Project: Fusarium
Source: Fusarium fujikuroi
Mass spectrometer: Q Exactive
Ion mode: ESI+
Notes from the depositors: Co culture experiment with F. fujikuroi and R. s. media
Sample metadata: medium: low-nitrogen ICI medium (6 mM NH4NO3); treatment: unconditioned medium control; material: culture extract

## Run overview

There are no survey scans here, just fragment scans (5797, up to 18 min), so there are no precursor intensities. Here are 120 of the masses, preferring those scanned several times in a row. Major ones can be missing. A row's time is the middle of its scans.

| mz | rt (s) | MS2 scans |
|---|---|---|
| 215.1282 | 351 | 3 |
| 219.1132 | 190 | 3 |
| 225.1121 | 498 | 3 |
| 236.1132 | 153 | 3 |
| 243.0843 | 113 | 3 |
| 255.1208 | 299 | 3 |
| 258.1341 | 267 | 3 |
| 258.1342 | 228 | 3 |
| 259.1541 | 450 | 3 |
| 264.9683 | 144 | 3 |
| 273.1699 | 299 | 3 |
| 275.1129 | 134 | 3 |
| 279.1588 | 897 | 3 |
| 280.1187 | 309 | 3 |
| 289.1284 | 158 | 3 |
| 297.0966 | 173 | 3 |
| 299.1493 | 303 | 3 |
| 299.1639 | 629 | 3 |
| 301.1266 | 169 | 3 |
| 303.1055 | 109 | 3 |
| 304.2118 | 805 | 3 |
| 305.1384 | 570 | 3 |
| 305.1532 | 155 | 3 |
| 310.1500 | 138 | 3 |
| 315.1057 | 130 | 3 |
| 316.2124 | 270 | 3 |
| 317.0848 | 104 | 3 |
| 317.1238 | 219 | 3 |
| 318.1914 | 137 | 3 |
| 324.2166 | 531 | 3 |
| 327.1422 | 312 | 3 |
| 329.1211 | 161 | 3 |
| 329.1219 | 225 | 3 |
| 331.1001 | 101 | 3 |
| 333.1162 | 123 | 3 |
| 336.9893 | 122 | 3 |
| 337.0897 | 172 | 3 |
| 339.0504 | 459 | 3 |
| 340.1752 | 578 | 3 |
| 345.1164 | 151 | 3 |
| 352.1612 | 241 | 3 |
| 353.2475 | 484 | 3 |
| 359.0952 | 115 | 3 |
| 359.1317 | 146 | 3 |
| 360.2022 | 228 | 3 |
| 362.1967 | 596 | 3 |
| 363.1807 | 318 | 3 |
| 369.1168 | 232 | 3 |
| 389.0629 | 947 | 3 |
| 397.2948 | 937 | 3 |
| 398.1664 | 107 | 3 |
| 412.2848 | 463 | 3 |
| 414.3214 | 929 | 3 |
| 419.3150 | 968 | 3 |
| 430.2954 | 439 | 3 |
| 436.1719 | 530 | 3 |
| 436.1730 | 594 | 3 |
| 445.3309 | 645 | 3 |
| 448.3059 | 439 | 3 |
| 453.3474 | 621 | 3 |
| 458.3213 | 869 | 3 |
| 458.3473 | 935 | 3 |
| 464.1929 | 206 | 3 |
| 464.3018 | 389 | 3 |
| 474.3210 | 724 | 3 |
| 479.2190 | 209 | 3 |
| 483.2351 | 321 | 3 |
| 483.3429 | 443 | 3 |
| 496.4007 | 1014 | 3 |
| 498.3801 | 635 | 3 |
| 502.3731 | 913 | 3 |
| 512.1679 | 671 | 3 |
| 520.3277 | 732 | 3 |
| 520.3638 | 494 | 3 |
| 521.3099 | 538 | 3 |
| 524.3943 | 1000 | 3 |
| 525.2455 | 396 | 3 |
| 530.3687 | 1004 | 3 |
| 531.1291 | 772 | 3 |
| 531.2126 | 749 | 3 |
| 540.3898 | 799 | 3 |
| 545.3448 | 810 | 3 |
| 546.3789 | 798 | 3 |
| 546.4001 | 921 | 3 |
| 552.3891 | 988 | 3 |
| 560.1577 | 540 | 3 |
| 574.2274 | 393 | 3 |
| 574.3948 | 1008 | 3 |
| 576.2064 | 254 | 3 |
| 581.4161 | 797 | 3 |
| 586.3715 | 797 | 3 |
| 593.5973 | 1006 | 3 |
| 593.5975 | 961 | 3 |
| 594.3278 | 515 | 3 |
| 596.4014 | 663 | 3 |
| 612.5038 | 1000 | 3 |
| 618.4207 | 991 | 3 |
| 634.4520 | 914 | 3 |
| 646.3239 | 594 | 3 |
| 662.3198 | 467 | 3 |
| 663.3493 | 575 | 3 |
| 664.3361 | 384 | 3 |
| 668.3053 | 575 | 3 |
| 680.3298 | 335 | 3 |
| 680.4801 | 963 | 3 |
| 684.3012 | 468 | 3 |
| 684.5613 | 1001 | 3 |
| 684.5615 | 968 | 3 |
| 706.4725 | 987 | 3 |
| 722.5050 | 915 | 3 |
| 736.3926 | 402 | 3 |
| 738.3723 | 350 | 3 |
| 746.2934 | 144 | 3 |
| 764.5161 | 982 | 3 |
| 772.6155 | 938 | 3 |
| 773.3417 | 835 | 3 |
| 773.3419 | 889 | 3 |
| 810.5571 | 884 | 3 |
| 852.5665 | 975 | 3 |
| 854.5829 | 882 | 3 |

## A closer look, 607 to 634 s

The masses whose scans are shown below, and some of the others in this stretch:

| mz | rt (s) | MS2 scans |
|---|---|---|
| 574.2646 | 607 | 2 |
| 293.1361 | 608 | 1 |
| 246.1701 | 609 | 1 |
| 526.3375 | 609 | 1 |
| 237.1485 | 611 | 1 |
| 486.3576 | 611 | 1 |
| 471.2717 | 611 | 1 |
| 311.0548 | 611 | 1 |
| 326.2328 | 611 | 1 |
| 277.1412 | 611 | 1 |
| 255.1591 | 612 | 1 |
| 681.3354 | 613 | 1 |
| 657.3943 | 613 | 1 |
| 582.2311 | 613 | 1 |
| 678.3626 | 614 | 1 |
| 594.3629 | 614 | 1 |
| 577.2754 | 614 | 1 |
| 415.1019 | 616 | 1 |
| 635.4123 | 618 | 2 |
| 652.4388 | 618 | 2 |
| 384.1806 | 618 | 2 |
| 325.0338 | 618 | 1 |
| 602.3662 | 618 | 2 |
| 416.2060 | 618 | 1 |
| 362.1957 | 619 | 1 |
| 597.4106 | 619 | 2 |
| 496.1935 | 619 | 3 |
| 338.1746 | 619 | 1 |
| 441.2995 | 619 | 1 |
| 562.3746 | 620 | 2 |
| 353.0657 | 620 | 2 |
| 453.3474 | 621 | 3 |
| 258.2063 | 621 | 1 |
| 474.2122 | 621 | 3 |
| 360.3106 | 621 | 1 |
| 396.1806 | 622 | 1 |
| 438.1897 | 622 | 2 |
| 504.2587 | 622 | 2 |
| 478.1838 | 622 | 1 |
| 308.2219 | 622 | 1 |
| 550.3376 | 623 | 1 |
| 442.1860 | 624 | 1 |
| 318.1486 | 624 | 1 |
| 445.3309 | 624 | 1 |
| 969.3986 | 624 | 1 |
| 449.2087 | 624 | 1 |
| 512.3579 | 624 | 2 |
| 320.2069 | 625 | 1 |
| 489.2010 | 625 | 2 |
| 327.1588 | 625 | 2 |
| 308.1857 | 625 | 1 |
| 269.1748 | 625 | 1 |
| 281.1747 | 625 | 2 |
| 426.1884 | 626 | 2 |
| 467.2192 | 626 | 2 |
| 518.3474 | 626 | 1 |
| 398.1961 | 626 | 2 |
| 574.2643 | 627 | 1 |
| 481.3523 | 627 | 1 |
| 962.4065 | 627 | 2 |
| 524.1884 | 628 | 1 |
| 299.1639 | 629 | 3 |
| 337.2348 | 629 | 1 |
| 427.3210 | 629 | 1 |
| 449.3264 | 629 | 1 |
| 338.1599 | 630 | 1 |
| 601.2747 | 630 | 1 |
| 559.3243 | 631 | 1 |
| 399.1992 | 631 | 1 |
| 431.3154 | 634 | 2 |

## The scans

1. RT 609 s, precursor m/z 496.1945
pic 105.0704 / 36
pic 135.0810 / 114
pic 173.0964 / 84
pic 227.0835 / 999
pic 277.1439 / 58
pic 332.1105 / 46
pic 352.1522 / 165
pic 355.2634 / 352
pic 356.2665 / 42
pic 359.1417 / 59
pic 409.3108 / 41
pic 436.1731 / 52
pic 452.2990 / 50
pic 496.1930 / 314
C25H31NNaO8+; most likely C25H31NO8 as [M+Na]+. No structure assigned. This scan alone may not settle the call. Confidence 0.77.
Annotated peaks: 135.0810 C9H11O+ | 173.0964 C12H13O+ | 277.1439 C16H21O4+ | 332.1105 C15H19NNaO6+ loss of C10H12O2 | 352.1522 C19H23NNaO4+ loss of C6H8O4 | 436.1731 C23H27NNaO6+ loss of C2H4O2 | 496.1930 precursor

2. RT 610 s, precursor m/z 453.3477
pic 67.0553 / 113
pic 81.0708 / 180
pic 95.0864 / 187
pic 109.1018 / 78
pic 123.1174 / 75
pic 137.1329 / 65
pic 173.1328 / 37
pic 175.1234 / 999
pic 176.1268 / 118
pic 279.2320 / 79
Tentative composition C29H45N2O2+. Confidence 0.82.
Annotated peaks: 67.0553 C5H7+ | 81.0708 C6H9+ | 95.0864 C7H11+ | 109.1018 C8H13+ | 123.1174 C9H15+ | 137.1329 C10H17+ | 175.1234 C11H15N2+ | 279.2320 C18H31O2+ loss of C11H14N2

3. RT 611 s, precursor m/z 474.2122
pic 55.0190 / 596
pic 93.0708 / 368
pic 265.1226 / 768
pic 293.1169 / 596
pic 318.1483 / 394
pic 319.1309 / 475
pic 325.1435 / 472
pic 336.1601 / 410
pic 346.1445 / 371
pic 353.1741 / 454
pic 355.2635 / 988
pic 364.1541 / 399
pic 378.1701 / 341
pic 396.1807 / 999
C25H32NO8+; most likely C25H31NO8 as [M+H]+. No structure assigned. Confidence 0.92.
Annotated peaks: 55.0190 C3H3O+ | 93.0708 C7H9+ | 265.1226 C18H17O2+ | 293.1169 C19H17O3+ loss of C6H15NO5 | 318.1483 C18H22O5+• | 325.1435 C20H21O4+ loss of C5H11NO4 | 336.1601 C21H22NO3+ loss of C4H10O5 | 346.1445 C22H20NO3+ | 353.1741 C22H25O4+ loss of C3H7NO4 | 364.1541 C22H22NO4+ | 378.1701 C23H24NO4+ | 396.1807 C23H26NO5+ loss of C2H6O3

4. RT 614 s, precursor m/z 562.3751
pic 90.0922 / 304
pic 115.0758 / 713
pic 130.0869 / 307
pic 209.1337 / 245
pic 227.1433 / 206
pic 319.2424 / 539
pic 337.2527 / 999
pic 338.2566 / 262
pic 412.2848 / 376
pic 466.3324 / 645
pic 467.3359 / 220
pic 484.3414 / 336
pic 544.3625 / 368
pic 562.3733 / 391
Tentative composition C32H52NO7+. Confidence 0.54.
Annotated peaks: 90.0922 C4H12NO+ | 115.0758 C6H11O2+ | 130.0869 C6H12NO2+ | 209.1337 C16H17+ | 227.1433 C16H19O+ | 337.2527 C24H33O+ | 412.2848 C26H38NO3+ loss of C6H14O4 | 466.3324 C30H44NO3+ | 544.3625 C32H50NO6+ loss of H2O | 562.3733 precursor

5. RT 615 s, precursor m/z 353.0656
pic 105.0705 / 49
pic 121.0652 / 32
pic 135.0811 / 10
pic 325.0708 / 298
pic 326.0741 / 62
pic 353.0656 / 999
Mass differences fit CO to 325.0708. By mass alone: 105.0705 C8H9+. Formula candidates: C19H13O7+ 0.78. If right, neutral C19H12O7, [M+H]+. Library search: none.

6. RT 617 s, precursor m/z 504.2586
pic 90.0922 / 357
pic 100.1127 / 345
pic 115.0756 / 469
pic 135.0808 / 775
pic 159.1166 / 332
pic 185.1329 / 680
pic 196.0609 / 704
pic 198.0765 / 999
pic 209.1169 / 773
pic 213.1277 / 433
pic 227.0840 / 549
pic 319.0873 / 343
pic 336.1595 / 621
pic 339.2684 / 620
C27H38NO8+; most likely C27H37NO8 as [M+H]+. No structure assigned. Confidence 0.89.
Annotated peaks: 90.0922 C4H12NO+ | 100.1127 C6H14N+ | 115.0756 C6H11O2+ | 135.0808 C9H11O+ | 159.1166 C12H15+ | 185.1329 C14H17+ | 196.0609 C9H10NO4+ | 198.0765 C9H12NO4+ | 209.1169 C12H17O3+ | 213.1277 C15H17O+ | 336.1595 C18H24O6+• | 339.2684 C24H35O+ loss of C3H3NO7

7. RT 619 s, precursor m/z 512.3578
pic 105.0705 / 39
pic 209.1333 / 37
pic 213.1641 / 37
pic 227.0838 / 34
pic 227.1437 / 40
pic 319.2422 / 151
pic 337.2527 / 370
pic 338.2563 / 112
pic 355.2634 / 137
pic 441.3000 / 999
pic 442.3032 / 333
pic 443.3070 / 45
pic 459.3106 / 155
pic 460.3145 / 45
Tentatively CCOC(=O)COC(=O)CCC(C)C1CCC2C3C(O)CC4CC(O)CCC4(C)C3CC(O)C12C or a related isomer (C28H46O7, [M+NH4]+). Confidence 0.51.
Annotated peaks: 227.1437 C16H19O+ | 441.3000 C28H41O4+ | 459.3106 C28H43O5+ loss of 2 H2O + NH3
Candidates for C28H46O7 [M+NH4]+, with the chance of each: CCOC(=O)COC(=O)CCC(C)C1CCC2C3C(O)CC4CC(O)CCC4(C)C3CC(O)C12C, p=32% | CC(CCCOC(=O)CCC(=O)O)C1CCC2C3C(O)CC4CC(O)CCC4(C)C3CC(O)C12C, p=4% | none of these, p=64%

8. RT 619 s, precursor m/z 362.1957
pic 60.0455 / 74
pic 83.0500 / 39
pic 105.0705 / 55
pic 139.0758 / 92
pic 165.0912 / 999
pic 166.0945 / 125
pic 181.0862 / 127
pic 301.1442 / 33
C20H28NO5+; most likely C20H24O5 as [M+NH4]+. No structure assigned. Confidence 0.88.
Annotated peaks: 105.0705 C8H9+ | 139.0758 C8H11O2+ | 165.0912 C10H13O2+ loss of C10H15NO3 | 181.0862 C10H13O3+ loss of C10H15NO2

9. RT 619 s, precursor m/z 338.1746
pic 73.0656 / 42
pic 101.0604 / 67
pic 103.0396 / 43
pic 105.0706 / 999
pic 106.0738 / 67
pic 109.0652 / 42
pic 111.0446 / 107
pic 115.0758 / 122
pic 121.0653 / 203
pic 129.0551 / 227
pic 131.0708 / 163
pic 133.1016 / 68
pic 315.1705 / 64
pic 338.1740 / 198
The ion is C21H24NO3+. Confidence 0.99.
Annotated peaks: 73.0656 C4H9O+ | 101.0604 C5H9O2+ | 103.0396 C4H7O3+ | 105.0706 C8H9+ | 109.0652 C7H9O+ | 111.0446 C6H7O2+ | 115.0758 C6H11O2+ | 121.0653 C8H9O+ | 129.0551 C6H9O3+ | 131.0708 C6H11O3+ | 133.1016 C10H13+ | 338.1740 precursor

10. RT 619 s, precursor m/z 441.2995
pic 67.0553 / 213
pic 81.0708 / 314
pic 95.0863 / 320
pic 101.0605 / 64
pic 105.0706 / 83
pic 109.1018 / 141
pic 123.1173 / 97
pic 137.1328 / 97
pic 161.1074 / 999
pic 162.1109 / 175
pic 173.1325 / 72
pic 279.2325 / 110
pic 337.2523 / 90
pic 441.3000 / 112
The ion is C28H41O4+. This ion alone may not settle the call.

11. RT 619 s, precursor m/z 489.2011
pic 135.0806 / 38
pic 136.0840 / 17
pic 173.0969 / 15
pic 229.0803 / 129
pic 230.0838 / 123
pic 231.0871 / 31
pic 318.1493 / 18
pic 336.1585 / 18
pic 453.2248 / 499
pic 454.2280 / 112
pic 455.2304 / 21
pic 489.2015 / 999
C25H35ClNaO6+; most likely C25H35ClO6 as [M+Na]+. No structure assigned. Confidence 0.86.
Annotated peaks: 135.0806 C9H11O+ | 453.2248 C25H34NaO6+ loss of HCl | 489.2015 precursor
Candidates for C25H35ClO6 [M+Na]+, with the chance of each: CC(C)(c1ccc(OCC(O)CO)cc1)c1ccc(OCC(O)COCCCCCl)cc1 (in silico), p=12% | CC(C)(c1ccc(OCC(O)CCl)cc1)c1ccc(OCC(O)COCCCCO)cc1, p=11% | none of these, p=77%

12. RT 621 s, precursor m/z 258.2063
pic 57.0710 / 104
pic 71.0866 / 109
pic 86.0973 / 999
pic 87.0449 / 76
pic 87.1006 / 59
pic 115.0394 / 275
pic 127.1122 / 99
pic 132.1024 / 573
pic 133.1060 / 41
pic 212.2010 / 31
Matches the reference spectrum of Leu-C8:0. Formula C14H27NO3, ion [M+H]+, structure CCCCCCCC(=O)NC(CC(C)C)C(=O)O. Regioisomers cannot be ruled out by MS2.
Annotated peaks: 57.0710 C4H9+ | 86.0973 C5H12N+ loss of C9H16O3 | 127.1122 C8H15O+ loss of C6H13NO2 | 132.1024 C6H14NO2+ loss of C8H14O | 212.2010 C13H26NO+ loss of CH2O2

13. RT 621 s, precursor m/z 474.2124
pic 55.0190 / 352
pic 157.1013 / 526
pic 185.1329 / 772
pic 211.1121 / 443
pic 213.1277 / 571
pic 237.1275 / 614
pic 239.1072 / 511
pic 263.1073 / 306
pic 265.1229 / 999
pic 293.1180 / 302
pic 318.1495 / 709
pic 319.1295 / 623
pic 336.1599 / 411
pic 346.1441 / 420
Reads as calcium adduct ion (CaC16H39N4O7Cl+). Confidence 0.51.

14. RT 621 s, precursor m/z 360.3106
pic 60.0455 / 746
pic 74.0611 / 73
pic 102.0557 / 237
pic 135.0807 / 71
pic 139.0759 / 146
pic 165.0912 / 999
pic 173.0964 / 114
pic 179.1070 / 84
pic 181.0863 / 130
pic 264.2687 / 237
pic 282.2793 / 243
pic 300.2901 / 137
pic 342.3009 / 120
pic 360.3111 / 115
The ion is C20H42NO4+. Confidence 1.00.
Annotated peaks: 60.0455 C2H6NO+ | 74.0611 C3H8NO+ | 102.0557 C4H8NO2+ | 135.0807 C9H11O+ | 139.0759 C8H11O2+ | 165.0912 C10H13O2+ | 179.1070 C11H15O2+ | 264.2687 C18H34N+ | 282.2793 C18H36NO+ loss of C2H6O3 | 300.2901 C18H38NO2+ loss of C2H4O2 | 342.3009 C20H40NO3+ loss of H2O | 360.3111 precursor

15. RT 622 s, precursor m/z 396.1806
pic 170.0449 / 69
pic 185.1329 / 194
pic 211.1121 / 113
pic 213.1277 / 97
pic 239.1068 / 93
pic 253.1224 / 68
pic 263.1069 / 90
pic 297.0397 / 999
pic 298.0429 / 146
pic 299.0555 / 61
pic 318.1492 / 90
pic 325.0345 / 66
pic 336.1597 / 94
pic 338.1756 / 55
Tentative composition C23H26NO5+. This scan alone may not settle the call. Much of the strong signal is not assigned to this ion.

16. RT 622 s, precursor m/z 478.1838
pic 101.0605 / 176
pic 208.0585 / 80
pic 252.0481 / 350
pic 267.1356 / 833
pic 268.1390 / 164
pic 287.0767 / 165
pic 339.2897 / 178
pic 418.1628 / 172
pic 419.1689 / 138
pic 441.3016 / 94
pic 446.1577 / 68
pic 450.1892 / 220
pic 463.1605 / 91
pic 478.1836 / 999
The ion is C25H29NNaO7+. This ion alone may not settle the call. Confidence 0.91.
Annotated peaks: 101.0605 C5H9O2+ | 208.0585 C8H11NNaO4+ | 252.0481 C9H11NNaO6+ | 267.1356 C16H20NaO2+ | 287.0767 C13H14NNaO5+• | 418.1628 C23H25NNaO5+ loss of C2H4O2 | 446.1577 C24H25NNaO6+ loss of CH4O | 450.1892 C24H29NNaO6+ loss of CO | 463.1605 C24H26NNaO7+• | 478.1836 precursor

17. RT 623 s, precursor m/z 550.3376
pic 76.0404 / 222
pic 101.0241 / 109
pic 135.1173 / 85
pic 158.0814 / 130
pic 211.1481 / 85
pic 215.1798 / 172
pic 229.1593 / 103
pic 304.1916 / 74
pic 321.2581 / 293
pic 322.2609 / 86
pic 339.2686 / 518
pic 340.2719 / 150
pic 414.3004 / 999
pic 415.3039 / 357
C30H48NO8+; most likely C30H47NO8 as [M+H]+. No structure assigned. Confidence 0.99. Class: Steroids and steroid derivatives.
Annotated peaks: 76.0404 C2H6NO2+ | 101.0241 C4H5O3+ | 135.1173 C10H15+ | 158.0814 C7H12NO3+ | 211.1481 C16H19+ | 215.1798 C16H23+ | 229.1593 C16H21O+ | 304.1916 C18H26NO3+ | 321.2581 C24H33+ | 339.2686 C24H35O+ | 414.3004 C26H40NO3+ loss of C4H8O5
Candidates for C30H47NO8 [M+H]+, with the chance of each: CC(CCC(=O)NCC(=O)O)C1CCC2C3CCC4CC(OC(=O)CCC(=O)O)CCC4(C)C3CC(O)C12C (in silico), p=16% | none of these, p=84%

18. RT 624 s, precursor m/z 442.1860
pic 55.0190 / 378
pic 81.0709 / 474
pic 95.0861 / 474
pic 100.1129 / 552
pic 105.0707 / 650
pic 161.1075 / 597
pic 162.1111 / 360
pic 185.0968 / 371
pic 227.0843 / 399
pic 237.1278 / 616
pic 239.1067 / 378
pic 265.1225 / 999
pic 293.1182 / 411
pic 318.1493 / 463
The ion is C24H28NO7+. Confidence 0.94.
Annotated peaks: 55.0190 C3H3O+ | 81.0709 C6H9+ | 95.0861 C7H11+ | 100.1129 C6H14N+ | 105.0707 C8H9+ | 185.0968 C13H13O+ | 237.1278 C17H17O+ | 239.1067 C16H15O2+ | 265.1225 C18H17O2+ loss of C6H11NO5 | 293.1182 C19H17O3+ loss of C5H11NO4 | 318.1493 C21H20NO2+ loss of C3H8O5

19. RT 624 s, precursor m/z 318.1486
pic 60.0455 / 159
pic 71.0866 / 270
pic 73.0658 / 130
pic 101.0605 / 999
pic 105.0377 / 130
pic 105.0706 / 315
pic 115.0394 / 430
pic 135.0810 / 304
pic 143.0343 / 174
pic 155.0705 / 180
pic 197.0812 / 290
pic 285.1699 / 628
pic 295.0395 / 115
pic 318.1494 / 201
Tentative composition C21H20NO2+. This ion alone may not settle the call. Confidence 0.83.
Annotated peaks: 60.0455 C2H6NO+ | 71.0866 C5H11+ | 73.0658 C4H9O+ | 101.0605 C5H9O2+ | 105.0706 C8H9+ | 135.0810 C9H11O+ loss of C12H9NO | 318.1494 precursor

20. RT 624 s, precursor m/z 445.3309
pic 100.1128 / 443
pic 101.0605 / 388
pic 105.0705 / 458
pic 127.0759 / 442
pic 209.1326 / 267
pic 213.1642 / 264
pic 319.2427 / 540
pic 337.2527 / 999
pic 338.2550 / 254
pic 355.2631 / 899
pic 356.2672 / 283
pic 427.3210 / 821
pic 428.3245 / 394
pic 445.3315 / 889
Tentative composition C28H45O4+. Confidence 0.89. Class: Steroids and steroid derivatives.
Annotated peaks: 101.0605 C5H9O2+ | 105.0705 C8H9+ | 127.0759 C7H11O2+ | 209.1326 C16H17+ | 213.1642 C16H21+ | 355.2631 C24H35O2+ loss of C4H10O2 | 427.3210 C28H43O3+ loss of H2O | 445.3315 precursor
Candidates for C28H48O6 [M+H-2H2O]+, with the chance of each: CCC(O)COC(=O)CCC(C)C1CCC2C3C(O)CC4CC(O)CCC4(C)C3CC(O)C12C, p=7% | CC(O)C(C)OC(=O)CCC(C)C1CCC2C3C(O)CC4CC(O)CCC4(C)C3CC(O)C12C, p=7% | CCC(CO)OC(=O)CCC(C)C1CCC2C3C(O)CC4CC(O)CCC4(C)C3CC(O)C12C, p=5% | none of these, p=81%

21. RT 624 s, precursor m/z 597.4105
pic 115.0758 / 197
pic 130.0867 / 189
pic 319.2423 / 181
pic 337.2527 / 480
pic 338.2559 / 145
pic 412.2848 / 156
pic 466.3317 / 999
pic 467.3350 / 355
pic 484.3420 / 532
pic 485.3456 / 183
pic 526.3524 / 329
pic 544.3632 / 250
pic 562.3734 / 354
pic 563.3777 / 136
C32H57N2O8+; most likely C32H53NO8 as [M+NH4]+. No structure assigned. Confidence 0.94. Class: Steroids and steroid derivatives.
Annotated peaks: 115.0758 C6H11O2+ | 130.0867 C6H12NO2+ | 319.2423 C24H31+ | 412.2848 C23H40O6+• | 466.3317 C30H44NO3+ | 484.3420 C30H46NO4+ | 526.3524 C32H48NO5+ | 544.3632 C32H50NO6+ loss of 2 H2O + NH3 | 562.3734 C32H52NO7+ loss of H2O + NH3

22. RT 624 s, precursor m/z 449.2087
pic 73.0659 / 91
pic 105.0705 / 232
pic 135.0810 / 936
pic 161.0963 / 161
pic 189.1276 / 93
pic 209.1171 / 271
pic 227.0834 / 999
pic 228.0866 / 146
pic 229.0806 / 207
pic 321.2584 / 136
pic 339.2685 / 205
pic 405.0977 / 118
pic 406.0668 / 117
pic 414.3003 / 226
C25H34ClO5+; most likely C25H33ClO5 as [M+H]+. No structure assigned. Confidence 0.91. Class: Benzene and substituted derivatives.
Annotated peaks: 73.0659 C4H9O+ | 105.0705 C8H9+ | 135.0810 C9H11O+ | 161.0963 C11H13O+ | 189.1276 C13H17O+ | 209.1171 C12H17O3+ | 227.0834 C12H16ClO2+

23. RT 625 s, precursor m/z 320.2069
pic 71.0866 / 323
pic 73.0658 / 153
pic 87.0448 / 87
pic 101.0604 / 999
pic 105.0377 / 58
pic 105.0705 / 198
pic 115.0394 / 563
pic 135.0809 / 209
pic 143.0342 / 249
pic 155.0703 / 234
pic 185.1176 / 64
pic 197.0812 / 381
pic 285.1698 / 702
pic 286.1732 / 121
C15H30NO6+; most likely C15H26O6 as [M+NH4]+. No structure assigned. Confidence 0.97.
Annotated peaks: 71.0866 C5H11+ | 73.0658 C4H9O+ | 87.0448 C4H7O2+ | 101.0604 C5H9O2+ | 105.0705 C8H9+ | 115.0394 C5H7O3+ | 135.0809 C9H11O+ | 143.0342 C6H7O4+ | 155.0703 C8H11O3+ | 185.1176 C10H17O3+ loss of C5H13NO3 | 285.1698 C15H25O5+ loss of H2O + NH3

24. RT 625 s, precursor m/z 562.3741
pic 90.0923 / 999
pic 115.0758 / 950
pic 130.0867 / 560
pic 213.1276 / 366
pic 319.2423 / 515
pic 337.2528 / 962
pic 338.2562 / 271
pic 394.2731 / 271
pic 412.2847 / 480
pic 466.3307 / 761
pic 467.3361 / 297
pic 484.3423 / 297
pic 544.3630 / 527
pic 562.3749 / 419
Elutes with scan 21, and together they fit one molecule, C32H53NO8, as [M+NH4]+ there and [M+H-H2O]+ here. The ion is then C32H52NO7+.
Annotated peaks: 90.0923 C4H12NO+ | 115.0758 C6H11O2+ | 130.0867 C6H12NO2+ | 213.1276 C15H17O+ | 337.2528 C24H33O+ | 394.2731 C23H38O5+• | 412.2847 C26H38NO3+ loss of C6H14O4 | 484.3423 C30H46NO4+ loss of C2H6O3 | 544.3630 C32H50NO6+ loss of H2O | 562.3749 precursor

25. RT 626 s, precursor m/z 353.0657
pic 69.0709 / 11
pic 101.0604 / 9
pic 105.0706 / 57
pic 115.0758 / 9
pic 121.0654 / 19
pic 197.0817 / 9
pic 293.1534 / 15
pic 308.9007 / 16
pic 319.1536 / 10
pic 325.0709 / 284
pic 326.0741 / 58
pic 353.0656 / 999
Mass differences fit CO to 325.0709. By mass alone: 121.0654 C8H9O+, 105.0706 C8H9+. Formula candidates: C19H13O7+ 0.69. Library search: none.

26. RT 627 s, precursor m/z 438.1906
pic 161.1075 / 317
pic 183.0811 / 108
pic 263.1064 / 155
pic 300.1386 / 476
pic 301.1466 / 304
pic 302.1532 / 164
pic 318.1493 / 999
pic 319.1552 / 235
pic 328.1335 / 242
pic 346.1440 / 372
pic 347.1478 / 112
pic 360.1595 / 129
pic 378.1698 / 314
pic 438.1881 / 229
C25H28NO6+; most likely C25H27NO6 as [M+H]+. No structure assigned. Confidence 0.92.
Annotated peaks: 183.0811 C13H11O+ | 263.1064 C18H15O2+ loss of C7H13NO4 | 300.1386 C21H18NO+ loss of C4H10O5 | 301.1466 C21H19NO+• | 302.1532 C21H20NO+ loss of C4H8O5 | 318.1493 C21H20NO2+ loss of C4H8O4 | 328.1335 C22H18NO2+ | 346.1440 C22H20NO3+ loss of C3H8O3 | 360.1595 C23H22NO3+ loss of C2H6O3 | 378.1698 C23H24NO4+ loss of C2H4O2 | 438.1881 precursor

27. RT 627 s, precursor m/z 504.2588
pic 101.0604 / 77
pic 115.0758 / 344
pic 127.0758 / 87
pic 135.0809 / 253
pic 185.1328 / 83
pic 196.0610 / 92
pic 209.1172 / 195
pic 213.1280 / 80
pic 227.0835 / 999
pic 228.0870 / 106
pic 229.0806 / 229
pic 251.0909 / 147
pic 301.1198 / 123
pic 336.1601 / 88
C27H38NO8+; most likely C27H37NO8 as [M+H]+. No structure assigned.

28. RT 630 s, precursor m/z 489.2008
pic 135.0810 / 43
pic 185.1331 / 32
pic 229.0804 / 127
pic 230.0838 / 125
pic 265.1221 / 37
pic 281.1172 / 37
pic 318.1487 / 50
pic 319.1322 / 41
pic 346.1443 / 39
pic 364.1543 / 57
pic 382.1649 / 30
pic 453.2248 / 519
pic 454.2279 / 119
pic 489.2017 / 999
C25H35ClNaO6+; most likely C25H35ClO6 as [M+Na]+. No structure assigned. Confidence 0.79. Class: Benzene and substituted derivatives. This scan alone may not settle the call.
Annotated peaks: 135.0810 C9H11O+ | 185.1331 C14H17+ | 319.1322 C15H24ClO5+ loss of C10H11NaO | 453.2248 C25H34NaO6+ loss of HCl | 489.2017 precursor
Candidates for C25H35ClO6 [M+Na]+, with the chance of each: CC(C)(c1ccc(OCC(O)CO)cc1)c1ccc(OCC(O)COCCCCCl)cc1 (in silico), p=9% | CC(C)(c1ccc(OCC(O)CCl)cc1)c1ccc(OCC(O)COCCCCO)cc1, p=9% | none of these, p=82%

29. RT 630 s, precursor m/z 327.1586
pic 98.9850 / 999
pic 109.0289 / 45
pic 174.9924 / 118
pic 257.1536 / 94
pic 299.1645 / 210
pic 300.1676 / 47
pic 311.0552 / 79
The ion is C20H23O4+. This scan alone may not settle the call. Much of the strong signal is not assigned to this ion.

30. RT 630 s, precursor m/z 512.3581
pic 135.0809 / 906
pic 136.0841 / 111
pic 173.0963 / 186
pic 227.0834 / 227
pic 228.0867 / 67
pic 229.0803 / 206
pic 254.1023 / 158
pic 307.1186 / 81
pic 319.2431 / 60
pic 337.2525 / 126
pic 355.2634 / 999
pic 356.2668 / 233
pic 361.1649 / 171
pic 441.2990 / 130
The ion is C28H50NO7+. This scan alone may not settle the call.

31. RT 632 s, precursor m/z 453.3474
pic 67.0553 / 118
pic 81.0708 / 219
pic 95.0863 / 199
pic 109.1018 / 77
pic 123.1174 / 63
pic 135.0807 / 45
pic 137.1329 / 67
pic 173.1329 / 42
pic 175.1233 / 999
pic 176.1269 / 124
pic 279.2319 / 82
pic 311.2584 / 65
Tentative composition C29H45N2O2+. Confidence 0.82.
Annotated peaks: 67.0553 C5H7+ | 81.0708 C6H9+ | 95.0863 C7H11+ | 109.1018 C8H13+ | 123.1174 C9H15+ | 135.0807 C9H11O+ | 137.1329 C10H17+ | 173.1329 C13H17+ | 175.1233 C11H15N2+ | 279.2319 C18H31O2+ loss of C11H14N2

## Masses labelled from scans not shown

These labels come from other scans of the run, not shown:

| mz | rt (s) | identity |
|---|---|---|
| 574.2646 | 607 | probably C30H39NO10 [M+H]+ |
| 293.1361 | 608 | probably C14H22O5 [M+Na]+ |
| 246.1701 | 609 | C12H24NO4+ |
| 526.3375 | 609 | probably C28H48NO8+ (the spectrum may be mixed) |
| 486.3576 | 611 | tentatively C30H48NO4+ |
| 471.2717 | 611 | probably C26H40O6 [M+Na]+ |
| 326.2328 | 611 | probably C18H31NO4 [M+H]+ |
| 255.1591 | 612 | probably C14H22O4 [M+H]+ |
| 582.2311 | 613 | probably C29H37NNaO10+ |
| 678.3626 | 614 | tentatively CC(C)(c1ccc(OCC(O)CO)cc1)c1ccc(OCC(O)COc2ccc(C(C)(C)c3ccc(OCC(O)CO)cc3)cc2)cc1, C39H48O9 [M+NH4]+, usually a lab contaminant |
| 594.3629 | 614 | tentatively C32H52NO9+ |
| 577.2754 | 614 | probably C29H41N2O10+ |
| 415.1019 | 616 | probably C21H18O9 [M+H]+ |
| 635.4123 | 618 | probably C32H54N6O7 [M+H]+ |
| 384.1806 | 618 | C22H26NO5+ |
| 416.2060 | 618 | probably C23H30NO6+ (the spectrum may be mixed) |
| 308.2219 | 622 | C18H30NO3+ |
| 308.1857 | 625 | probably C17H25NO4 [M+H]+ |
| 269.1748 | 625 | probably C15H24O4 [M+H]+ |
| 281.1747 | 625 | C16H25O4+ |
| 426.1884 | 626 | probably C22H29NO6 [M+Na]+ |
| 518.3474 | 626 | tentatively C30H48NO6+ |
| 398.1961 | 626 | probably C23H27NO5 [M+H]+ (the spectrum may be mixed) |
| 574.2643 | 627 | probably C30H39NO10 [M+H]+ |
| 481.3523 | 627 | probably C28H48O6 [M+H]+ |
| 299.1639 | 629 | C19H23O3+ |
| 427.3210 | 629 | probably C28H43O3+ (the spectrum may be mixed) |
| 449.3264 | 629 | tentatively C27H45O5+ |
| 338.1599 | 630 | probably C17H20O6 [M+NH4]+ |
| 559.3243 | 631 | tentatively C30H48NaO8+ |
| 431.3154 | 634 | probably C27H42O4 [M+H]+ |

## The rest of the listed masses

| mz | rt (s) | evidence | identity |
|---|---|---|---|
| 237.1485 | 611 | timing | probably [M+H-H2O]+ of the molecule that gives 255.1591 (C14H22O4) |
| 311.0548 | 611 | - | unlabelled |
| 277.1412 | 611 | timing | probably [M+Na]+ of the molecule that gives 255.1591 (C14H22O4) |
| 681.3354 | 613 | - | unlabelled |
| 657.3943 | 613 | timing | probably [M+Na]+ of the molecule that gives 635.4123 (C32H54N6O7) |
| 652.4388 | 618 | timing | probably [M+NH4]+ of the molecule that gives 635.4123 (C32H54N6O7) |
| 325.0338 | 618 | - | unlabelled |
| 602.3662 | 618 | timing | probably [M+Na]+ of the molecule that gives 597.4106 (C32H53NO8) |
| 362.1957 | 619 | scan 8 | probably C20H24O5 [M+NH4]+ |
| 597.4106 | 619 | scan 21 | probably C32H53NO8 [M+NH4]+ |
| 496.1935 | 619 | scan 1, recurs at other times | probably C25H31NO8 [M+Na]+ (perhaps background, or a peak's tail) |
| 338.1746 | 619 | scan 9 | C21H24NO3+ |
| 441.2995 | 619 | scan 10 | probably C28H41O4+ |
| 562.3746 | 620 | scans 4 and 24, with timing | probably [M+H-H2O]+ of the molecule that gives 597.4106 (C32H53NO8) |
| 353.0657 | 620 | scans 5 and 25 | unlabelled |
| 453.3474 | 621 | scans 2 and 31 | tentatively C29H45N2O2+ |
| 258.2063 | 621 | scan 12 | putatively Leu-C8:0 or an isomer, C14H27NO3 [M+H]+ |
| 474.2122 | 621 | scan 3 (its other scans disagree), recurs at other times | probably C25H31NO8 [M+H]+ (perhaps background, or a peak's tail) |
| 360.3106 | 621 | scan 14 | C20H42NO4+ |
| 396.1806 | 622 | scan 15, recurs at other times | tentatively C23H26NO5+ (the spectrum may be mixed) (perhaps background, or a peak's tail) |
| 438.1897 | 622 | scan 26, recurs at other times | probably C25H27NO6 [M+H]+ (perhaps background, or a peak's tail) |
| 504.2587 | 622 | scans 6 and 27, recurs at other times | probably C27H37NO8 [M+H]+ (perhaps background, or a peak's tail) |
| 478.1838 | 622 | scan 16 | probably C25H29NNaO7+ |
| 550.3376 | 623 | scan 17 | probably C30H47NO8 [M+H]+ |
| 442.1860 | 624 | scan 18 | C24H28NO7+ |
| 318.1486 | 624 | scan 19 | tentatively C21H20NO2+ |
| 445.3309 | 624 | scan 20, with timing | probably [M+H-2H2O]+ of the molecule that gives 481.3523 (C28H48O6) |
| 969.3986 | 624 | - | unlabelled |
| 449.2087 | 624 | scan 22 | probably C25H33ClO5 [M+H]+ |
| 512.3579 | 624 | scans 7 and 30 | tentatively CCOC(=O)COC(=O)CCC(C)C1CCC2C3C(O)CC4CC(O)CCC4(C)C3CC(O)C12C or an isomer, C28H46O7 [M+NH4]+ |
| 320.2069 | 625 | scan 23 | probably C15H26O6 [M+NH4]+ |
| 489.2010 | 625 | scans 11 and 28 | probably C25H35ClO6 [M+Na]+ |
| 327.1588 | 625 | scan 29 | probably C20H23O4+ (the spectrum may be mixed) |
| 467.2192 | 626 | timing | probably [M+H]+ of the molecule that gives 489.2010 (C25H35ClO6) |
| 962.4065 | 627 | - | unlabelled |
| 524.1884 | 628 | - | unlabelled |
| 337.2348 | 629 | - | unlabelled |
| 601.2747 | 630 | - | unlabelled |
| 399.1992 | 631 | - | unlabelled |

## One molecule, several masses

- At 612 s, 3 masses probably come from one molecule, C14H22O4: 255.1591 [M+H]+, 277.1412 [M+Na]+ and 237.1485 [M+H-H2O]+.
- At 618 s, 3 masses probably come from one molecule, C32H54N6O7: 635.4123 [M+H]+, 657.3943 [M+Na]+ and 652.4388 [M+NH4]+.
- At 619 s, 3 masses probably come from one molecule, C32H53NO8: 597.4106 [M+NH4]+, 602.3662 [M+Na]+ and 562.3746 [M+H-H2O]+.
- At 625 s, 2 masses probably come from one molecule, C25H35ClO6: 489.2010 [M+Na]+ and 467.2192 [M+H]+.
- At 627 s, 2 masses probably come from one molecule, C28H48O6: 481.3523 [M+H]+ and 445.3309 [M+H-2H2O]+.